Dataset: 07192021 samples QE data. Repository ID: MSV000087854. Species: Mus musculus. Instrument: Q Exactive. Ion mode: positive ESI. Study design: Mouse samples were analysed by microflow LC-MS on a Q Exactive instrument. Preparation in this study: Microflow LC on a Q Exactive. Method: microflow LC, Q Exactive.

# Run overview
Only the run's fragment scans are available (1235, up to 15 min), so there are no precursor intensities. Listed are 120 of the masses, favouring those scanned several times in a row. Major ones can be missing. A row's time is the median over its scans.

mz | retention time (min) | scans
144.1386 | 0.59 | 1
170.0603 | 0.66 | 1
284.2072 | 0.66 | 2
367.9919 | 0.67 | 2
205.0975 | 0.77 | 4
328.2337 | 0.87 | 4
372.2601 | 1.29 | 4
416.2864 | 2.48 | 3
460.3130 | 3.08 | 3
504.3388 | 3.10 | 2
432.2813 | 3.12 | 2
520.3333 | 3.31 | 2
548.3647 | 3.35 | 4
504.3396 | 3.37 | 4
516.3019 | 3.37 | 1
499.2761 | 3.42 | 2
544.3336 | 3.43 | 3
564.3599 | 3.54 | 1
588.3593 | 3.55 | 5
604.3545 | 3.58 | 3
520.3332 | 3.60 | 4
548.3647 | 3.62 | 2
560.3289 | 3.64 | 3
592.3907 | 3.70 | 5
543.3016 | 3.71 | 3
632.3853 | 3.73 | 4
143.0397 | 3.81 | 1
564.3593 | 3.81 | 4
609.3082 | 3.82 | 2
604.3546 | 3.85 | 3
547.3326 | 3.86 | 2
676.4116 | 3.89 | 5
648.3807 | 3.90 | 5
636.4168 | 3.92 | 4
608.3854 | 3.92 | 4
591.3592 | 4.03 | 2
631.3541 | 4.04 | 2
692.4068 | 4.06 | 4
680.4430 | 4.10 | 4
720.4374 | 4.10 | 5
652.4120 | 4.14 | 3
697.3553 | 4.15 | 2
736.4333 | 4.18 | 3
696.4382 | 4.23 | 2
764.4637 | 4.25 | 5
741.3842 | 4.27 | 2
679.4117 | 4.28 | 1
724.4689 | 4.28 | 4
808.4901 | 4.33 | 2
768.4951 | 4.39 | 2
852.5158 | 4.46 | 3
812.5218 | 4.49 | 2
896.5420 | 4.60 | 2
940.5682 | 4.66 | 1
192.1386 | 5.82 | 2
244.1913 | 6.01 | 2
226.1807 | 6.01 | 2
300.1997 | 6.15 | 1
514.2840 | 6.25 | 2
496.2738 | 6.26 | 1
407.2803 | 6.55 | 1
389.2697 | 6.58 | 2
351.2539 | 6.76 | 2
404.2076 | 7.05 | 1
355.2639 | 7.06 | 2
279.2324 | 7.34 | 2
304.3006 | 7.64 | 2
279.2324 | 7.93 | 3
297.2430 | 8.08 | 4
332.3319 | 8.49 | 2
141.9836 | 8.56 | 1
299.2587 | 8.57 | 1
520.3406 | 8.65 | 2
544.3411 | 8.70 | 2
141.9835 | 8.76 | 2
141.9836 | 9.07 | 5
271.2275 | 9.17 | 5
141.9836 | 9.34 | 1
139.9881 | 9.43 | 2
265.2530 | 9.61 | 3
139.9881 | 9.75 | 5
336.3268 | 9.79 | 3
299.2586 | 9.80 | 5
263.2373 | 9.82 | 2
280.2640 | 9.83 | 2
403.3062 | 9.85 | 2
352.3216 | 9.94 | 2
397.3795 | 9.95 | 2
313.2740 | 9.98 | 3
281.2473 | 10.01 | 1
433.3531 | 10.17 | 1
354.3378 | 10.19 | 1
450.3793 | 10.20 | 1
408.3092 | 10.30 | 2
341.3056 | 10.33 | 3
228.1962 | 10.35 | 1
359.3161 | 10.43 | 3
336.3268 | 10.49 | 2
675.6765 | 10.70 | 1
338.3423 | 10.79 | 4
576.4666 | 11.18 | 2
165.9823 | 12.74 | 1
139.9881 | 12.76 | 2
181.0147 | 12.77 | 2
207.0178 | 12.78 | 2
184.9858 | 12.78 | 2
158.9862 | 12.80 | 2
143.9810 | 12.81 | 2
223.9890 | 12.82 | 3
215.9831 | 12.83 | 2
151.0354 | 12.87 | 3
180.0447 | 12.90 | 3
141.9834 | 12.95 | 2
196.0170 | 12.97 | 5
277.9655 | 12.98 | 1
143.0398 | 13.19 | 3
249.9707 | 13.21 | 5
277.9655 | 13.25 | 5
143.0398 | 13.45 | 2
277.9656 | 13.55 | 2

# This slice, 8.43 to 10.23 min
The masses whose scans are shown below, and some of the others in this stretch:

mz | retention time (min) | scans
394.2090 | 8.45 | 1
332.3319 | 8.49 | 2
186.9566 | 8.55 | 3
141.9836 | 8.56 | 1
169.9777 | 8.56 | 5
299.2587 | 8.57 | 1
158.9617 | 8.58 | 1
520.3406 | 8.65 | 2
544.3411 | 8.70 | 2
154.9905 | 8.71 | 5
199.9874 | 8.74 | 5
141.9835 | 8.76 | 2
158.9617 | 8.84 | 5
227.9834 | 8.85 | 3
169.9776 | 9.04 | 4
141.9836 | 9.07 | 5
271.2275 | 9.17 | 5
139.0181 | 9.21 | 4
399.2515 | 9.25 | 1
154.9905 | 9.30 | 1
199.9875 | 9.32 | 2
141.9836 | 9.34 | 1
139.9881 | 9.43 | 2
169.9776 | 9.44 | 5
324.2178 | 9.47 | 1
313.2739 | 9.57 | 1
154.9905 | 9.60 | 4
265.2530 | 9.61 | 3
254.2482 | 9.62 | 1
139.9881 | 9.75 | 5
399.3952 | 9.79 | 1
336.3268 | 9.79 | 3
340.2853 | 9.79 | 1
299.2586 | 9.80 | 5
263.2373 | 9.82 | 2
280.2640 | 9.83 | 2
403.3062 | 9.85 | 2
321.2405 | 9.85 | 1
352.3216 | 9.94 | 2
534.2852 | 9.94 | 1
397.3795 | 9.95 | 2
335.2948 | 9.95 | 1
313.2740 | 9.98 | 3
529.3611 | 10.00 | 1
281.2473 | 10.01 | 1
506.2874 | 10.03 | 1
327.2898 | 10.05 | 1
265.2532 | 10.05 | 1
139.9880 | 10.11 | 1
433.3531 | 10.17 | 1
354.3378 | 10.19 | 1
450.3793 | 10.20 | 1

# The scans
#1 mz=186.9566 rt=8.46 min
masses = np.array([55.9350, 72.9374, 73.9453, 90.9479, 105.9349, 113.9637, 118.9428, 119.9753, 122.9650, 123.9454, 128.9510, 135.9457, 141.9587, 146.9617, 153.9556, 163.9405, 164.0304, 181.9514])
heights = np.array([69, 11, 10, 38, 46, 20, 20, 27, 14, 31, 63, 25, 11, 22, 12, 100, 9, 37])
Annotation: Reads as inorganic or metal-containing ion. (p = 0.80)

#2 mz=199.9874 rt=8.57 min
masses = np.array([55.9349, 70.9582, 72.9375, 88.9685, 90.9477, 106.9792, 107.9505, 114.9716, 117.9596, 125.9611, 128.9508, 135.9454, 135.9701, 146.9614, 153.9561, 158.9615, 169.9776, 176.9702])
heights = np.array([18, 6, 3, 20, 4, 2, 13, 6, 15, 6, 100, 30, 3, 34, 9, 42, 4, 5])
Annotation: Reads as inorganic or metal-containing ion. (p = 0.80)

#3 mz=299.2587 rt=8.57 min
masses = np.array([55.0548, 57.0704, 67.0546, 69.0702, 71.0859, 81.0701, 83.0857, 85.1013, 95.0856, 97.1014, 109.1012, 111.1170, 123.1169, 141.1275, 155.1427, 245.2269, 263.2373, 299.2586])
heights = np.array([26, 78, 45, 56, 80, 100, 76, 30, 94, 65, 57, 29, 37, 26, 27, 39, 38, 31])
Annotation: Mass differences fit 2 H2O to 263.2373, 3 H2O to 245.2269. Ion C18H35O3+, likely [M+H]+ of C18H34O3; structure open. (p = 0.84)

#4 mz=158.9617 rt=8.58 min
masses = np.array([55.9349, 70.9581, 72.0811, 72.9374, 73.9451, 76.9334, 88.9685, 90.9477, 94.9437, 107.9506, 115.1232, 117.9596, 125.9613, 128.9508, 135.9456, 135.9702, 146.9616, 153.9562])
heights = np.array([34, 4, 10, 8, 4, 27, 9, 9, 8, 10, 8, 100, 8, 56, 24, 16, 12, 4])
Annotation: Reads as salt cluster ion. (p = 0.80)

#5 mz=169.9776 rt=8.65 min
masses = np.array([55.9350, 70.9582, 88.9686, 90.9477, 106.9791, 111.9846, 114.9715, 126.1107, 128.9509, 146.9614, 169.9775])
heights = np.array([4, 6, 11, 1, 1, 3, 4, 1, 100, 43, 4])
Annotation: Reads as inorganic or metal-containing ion. (p = 0.80)

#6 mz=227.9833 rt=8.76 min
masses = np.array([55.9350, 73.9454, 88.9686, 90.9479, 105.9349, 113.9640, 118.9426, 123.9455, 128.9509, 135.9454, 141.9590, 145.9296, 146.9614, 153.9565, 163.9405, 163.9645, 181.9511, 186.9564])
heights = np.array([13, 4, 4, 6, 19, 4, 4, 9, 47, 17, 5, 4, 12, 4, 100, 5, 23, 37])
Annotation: Reads as inorganic or metal-containing ion. (p = 0.80)

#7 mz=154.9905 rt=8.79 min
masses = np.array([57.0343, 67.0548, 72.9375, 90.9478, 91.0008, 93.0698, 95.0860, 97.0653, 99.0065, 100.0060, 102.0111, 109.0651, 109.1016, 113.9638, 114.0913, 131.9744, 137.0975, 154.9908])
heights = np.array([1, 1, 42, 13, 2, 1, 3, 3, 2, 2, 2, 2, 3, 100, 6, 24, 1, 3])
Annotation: Reads as inorganic or metal-containing ion. (p = 0.80)

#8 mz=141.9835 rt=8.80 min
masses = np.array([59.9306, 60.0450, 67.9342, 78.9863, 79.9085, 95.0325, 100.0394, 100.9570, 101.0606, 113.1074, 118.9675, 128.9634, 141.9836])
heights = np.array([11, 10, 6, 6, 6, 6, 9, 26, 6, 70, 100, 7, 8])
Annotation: No confident match or formula.

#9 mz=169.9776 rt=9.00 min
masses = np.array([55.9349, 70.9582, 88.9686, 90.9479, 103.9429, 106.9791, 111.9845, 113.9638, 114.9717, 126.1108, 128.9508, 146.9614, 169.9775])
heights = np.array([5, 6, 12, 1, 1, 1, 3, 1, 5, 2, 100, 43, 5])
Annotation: Reads as inorganic or metal-containing ion. (p = 0.80)

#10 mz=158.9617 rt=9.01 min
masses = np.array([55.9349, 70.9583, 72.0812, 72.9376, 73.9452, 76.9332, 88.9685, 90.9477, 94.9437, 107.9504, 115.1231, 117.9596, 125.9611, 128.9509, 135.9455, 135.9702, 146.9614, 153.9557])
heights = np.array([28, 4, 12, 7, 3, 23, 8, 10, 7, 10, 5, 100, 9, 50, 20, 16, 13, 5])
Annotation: Reads as salt cluster ion. (p = 0.80)

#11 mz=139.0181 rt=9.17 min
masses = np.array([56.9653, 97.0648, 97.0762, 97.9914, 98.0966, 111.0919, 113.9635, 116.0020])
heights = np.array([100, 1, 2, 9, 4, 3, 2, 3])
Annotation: Likely calcium adduct ion: CaC4H7N2O+. A better scan would help confirm this. (p = 0.90)

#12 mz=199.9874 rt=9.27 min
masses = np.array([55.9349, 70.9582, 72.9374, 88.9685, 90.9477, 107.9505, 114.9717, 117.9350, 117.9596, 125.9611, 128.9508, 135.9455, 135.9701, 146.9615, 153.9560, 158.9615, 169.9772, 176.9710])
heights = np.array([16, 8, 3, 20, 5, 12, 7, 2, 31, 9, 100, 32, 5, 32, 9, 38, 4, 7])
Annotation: Reads as inorganic or metal-containing ion. (p = 0.80)

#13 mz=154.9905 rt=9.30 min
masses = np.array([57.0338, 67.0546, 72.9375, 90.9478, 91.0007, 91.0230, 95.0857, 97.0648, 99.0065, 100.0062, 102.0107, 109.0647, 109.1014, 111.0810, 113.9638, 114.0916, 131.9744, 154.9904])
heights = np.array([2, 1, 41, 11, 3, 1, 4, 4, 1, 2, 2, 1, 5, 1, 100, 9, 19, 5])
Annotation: Reads as inorganic or metal-containing ion. (p = 0.80)

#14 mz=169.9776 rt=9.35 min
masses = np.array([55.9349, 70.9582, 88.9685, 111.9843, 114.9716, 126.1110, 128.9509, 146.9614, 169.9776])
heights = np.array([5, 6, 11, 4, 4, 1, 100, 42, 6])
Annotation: Reads as inorganic or metal-containing ion. (p = 0.80)

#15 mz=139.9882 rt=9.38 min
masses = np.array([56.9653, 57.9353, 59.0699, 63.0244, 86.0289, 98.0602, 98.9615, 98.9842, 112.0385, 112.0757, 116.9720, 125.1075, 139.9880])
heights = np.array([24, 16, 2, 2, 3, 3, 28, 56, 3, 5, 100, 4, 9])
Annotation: Reads as inorganic or metal-containing ion. (p = 0.80)

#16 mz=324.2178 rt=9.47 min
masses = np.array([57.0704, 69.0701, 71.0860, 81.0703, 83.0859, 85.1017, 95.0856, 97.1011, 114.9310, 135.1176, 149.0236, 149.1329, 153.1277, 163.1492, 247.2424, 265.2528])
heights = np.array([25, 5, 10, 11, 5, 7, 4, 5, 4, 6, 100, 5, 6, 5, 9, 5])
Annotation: Ion C18H30NO4+, likely [M+NH4]+ of C18H26O4; structure open. (p = 0.72)

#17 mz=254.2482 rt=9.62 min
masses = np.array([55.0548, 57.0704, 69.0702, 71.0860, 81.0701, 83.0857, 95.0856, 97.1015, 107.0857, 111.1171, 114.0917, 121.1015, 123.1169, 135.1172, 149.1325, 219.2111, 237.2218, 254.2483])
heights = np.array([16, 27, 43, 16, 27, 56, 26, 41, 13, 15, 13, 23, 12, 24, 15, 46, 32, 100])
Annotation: Mass differences fit NH3 to 237.2218, H2O + NH3 to 219.2111. Fragment formulas: 219.2111 C16H27+, 97.1015 C7H13+, 83.0857 C6H11+, 69.0702 C5H9+. Ion C16H32NO+, likely [M+H]+ of C16H31NO; structure open. (p = 0.75)

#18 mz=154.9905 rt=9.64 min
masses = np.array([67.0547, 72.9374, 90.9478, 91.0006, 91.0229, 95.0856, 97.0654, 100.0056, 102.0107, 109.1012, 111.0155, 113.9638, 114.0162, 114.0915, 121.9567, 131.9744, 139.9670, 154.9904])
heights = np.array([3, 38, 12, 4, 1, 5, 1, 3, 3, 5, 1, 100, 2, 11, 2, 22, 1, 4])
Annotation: Reads as inorganic or metal-containing ion. (p = 0.80)

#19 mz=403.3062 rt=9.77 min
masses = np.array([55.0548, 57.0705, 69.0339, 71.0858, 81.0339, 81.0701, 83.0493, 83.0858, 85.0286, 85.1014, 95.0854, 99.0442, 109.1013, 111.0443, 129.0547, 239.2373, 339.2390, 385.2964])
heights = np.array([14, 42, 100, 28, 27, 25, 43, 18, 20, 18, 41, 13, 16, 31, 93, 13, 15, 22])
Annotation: Mass differences fit H2O to 385.2964. Peaks explained: 129.0547 C6H9O3+, 69.0339 C4H5O+. [M+H]+ of C22H42O6; a weak lead is Span 40, CCCCCCCCCCCCCCCC(=O)OCC(O)C1OCC(O)C1O or something close to it. (p = 0.66) Class: Fatty Acyls.

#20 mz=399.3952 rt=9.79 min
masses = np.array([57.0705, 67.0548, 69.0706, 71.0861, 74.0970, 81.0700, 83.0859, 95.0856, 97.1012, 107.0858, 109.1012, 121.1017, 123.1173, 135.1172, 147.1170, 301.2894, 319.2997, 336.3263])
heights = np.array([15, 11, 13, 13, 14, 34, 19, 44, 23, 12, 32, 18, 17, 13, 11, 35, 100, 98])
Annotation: Candidate ion formulas, none certain: C24H51N2O2+, score 0.39.

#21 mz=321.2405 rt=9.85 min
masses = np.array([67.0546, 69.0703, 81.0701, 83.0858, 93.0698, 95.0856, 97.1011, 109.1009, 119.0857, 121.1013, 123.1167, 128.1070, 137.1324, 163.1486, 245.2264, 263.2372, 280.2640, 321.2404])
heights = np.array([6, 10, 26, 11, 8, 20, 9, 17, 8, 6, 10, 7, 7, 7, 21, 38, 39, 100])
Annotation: Ion C18H34NaO3+, likely [M+Na]+ of C18H34O3; structure open. (p = 0.78) Class: Fatty Acyls. Another ion of the same compound would help confirm this.

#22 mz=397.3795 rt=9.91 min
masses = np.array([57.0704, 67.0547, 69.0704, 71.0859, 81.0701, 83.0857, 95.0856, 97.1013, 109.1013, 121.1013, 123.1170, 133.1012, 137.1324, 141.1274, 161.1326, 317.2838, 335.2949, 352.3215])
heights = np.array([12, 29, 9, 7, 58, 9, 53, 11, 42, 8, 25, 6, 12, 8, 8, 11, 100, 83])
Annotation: Mass differences fit C2H7N to 352.3215. Best ion formula, uncertain: C24H49N2O2+. Another ion of the same compound would help confirm this. (p = 0.79)

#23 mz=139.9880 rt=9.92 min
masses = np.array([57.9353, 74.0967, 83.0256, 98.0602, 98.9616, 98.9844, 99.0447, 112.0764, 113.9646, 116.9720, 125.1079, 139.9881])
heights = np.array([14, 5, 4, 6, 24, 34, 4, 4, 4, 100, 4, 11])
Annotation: Reads as inorganic or metal-containing ion. (p = 0.80)

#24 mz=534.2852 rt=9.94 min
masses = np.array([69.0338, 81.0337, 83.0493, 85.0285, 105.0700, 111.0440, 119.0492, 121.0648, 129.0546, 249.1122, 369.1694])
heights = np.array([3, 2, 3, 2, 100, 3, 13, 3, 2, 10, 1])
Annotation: Candidate ion formulas, none certain: C32H40NO6+, score 0.62. If C32H40NO6+: fragments: 249.1122 C14H17O4+, 119.0492 C8H7O+, 105.0700 C8H9+.

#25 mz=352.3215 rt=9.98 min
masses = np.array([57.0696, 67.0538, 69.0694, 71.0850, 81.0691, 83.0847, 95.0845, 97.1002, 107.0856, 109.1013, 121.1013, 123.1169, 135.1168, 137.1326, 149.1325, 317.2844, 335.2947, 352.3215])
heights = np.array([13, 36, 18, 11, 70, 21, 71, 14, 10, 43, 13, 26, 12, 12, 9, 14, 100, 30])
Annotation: Mass differences fit NH3 to 335.2947, H2O + NH3 to 317.2844. Assigned ions: 335.2947 C22H39O2+, 109.1013 C8H13+, 81.0691 C6H9+. A weak lead: FA 22:3, C22H38O2, [M+NH4]+. (p = 0.54)

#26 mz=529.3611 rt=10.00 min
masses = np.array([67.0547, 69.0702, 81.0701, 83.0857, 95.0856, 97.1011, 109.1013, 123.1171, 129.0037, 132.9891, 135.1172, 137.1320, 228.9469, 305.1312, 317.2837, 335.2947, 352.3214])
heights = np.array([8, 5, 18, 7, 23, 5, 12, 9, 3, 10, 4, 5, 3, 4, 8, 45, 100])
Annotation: Candidate ion formulas, none certain: C26H49N4O7+, score 0.19.

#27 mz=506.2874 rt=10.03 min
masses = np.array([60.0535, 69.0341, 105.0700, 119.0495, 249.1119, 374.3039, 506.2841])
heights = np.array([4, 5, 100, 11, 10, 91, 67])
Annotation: Candidate ion formulas, none certain: C24H45NO8P+, score 0.08.

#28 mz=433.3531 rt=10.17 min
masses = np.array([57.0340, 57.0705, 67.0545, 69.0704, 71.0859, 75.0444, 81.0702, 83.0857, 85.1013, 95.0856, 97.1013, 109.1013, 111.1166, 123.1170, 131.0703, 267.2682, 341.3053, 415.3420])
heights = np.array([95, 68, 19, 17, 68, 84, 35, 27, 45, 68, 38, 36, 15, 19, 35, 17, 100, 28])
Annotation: Mass differences fit H2O to 415.3420. Fragments: 341.3053 C21H41O3+, 75.0444 C3H7O2+, 57.0705 C4H9+, 57.0340 C3H5O+. [M+H]+ of C24H48O6; a weak lead is 3-(2,3-Dihydroxypropoxy)-2-hydroxypropyl stearate, CCCCCCCCCCCCCCCCCC(=O)OCC(O)COCC(O)CO or something close to it. (p = 0.59) Class: Glycerolipids.

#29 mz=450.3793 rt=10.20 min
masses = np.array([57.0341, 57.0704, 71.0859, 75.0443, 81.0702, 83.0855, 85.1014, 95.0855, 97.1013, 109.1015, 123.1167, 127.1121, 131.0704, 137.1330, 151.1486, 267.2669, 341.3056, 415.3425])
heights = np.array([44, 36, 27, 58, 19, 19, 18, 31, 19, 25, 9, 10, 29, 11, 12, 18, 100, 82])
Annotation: Elutes with scan 28, and together they fit one molecule, C24H48O6, as [M+H]+ there and [M+NH4]+ here. Mass differences fit H2O + NH3 to 415.3425. Assigned product ions: 415.3425 C24H47O5+, 341.3056 C21H41O3+, 75.0443 C3H7O2+, 57.0341 C3H5O+. [M+NH4]+ of C24H48O6; a weak lead is 3-(2,3-Dihydroxypropoxy)-2-hydroxypropyl stearate, CCCCCCCCCCCCCCCCCC(=O)OCC(O)COCC(O)CO or something close to it. (p = 0.53)

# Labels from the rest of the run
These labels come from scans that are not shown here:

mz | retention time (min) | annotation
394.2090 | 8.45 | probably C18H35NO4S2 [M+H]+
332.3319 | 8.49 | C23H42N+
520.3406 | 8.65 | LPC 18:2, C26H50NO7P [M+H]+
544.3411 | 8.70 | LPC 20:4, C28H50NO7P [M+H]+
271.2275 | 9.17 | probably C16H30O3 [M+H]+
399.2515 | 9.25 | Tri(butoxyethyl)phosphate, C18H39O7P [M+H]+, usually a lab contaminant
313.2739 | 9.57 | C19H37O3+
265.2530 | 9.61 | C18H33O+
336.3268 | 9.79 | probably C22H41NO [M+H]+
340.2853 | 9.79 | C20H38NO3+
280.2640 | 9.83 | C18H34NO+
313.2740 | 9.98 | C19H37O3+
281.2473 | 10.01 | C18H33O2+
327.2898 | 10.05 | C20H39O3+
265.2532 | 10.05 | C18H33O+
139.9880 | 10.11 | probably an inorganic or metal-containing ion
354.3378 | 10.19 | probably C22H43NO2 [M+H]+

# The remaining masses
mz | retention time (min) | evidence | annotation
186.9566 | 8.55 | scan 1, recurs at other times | probably an inorganic or metal-containing ion (perhaps background, or a peak's tail)
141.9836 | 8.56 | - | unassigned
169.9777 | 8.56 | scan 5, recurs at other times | probably an inorganic or metal-containing ion (perhaps background, or a peak's tail)
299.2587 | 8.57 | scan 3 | probably C18H34O3 [M+H]+
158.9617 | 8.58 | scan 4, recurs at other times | probably a salt cluster ion (perhaps background, or a peak's tail)
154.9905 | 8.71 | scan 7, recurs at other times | probably an inorganic or metal-containing ion (perhaps background, or a peak's tail)
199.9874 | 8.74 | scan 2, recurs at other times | probably an inorganic or metal-containing ion (perhaps background, or a peak's tail)
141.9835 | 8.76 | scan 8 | unassigned
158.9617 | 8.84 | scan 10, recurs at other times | probably a salt cluster ion (perhaps background, or a peak's tail)
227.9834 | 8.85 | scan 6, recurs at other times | probably an inorganic or metal-containing ion (perhaps background, or a peak's tail)
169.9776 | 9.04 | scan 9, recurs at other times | probably an inorganic or metal-containing ion (perhaps background, or a peak's tail)
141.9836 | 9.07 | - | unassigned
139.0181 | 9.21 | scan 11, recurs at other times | probably a calcium adduct ion (perhaps background, or a peak's tail)
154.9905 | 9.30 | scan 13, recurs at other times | probably an inorganic or metal-containing ion (perhaps background, or a peak's tail)
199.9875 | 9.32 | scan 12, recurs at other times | probably an inorganic or metal-containing ion (perhaps background, or a peak's tail)
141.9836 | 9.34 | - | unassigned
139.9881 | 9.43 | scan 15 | probably an inorganic or metal-containing ion
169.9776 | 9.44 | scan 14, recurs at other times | probably an inorganic or metal-containing ion (perhaps background, or a peak's tail)
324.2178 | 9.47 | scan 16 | probably C18H26O4 [M+NH4]+
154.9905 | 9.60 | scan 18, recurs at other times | probably an inorganic or metal-containing ion (perhaps background, or a peak's tail)
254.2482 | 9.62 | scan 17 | probably C16H31NO [M+H]+
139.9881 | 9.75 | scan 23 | probably an inorganic or metal-containing ion
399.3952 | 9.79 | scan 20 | unassigned
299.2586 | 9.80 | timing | probably [M+H]+ of the molecule that gives 321.2405 (C18H34O3)
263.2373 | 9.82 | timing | probably [M+H-2H2O]+ of the molecule that gives 321.2405 (C18H34O3)
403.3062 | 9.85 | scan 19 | tentatively Span 40 or an isomer, C22H42O6 [M+H]+, usually a lab contaminant
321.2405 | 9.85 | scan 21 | probably C18H34O3 [M+Na]+
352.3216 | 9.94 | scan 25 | tentatively FA 22:3, C22H38O2 [M+NH4]+
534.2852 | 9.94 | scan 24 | unassigned
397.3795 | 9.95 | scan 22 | tentatively C24H49N2O2+
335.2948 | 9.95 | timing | probably [M+H]+ of the molecule that gives 352.3216 (tentatively FA 22:3)
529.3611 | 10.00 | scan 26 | unassigned
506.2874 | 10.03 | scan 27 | unassigned
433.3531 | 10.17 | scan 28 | tentatively 3-(2,3-Dihydroxypropoxy)-2-hydroxypropyl stearate or an isomer, C24H48O6 [M+H]+, usually a lab contaminant
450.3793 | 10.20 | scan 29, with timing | probably [M+NH4]+ of the molecule that gives 433.3531 (C24H48O6), usually a lab contaminant

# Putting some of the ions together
- At 9.85 min, 3 masses probably come from one molecule, C18H34O3: 321.2405 [M+Na]+, 299.2586 [M+H]+ and 263.2373 [M+H-2H2O]+.
- At 9.94 min, 2 masses probably come from one molecule, tentatively FA 22:3 (C22H38O2): 352.3216 [M+NH4]+ and 335.2948 [M+H]+.
- At 10.17 min, 2 masses probably come from one molecule, tentatively 3-(2,3-Dihydroxypropoxy)-2-hydroxypropyl stearate or an isomer (C24H48O6), usually a lab contaminant: 433.3531 [M+H]+ and 450.3793 [M+NH4]+.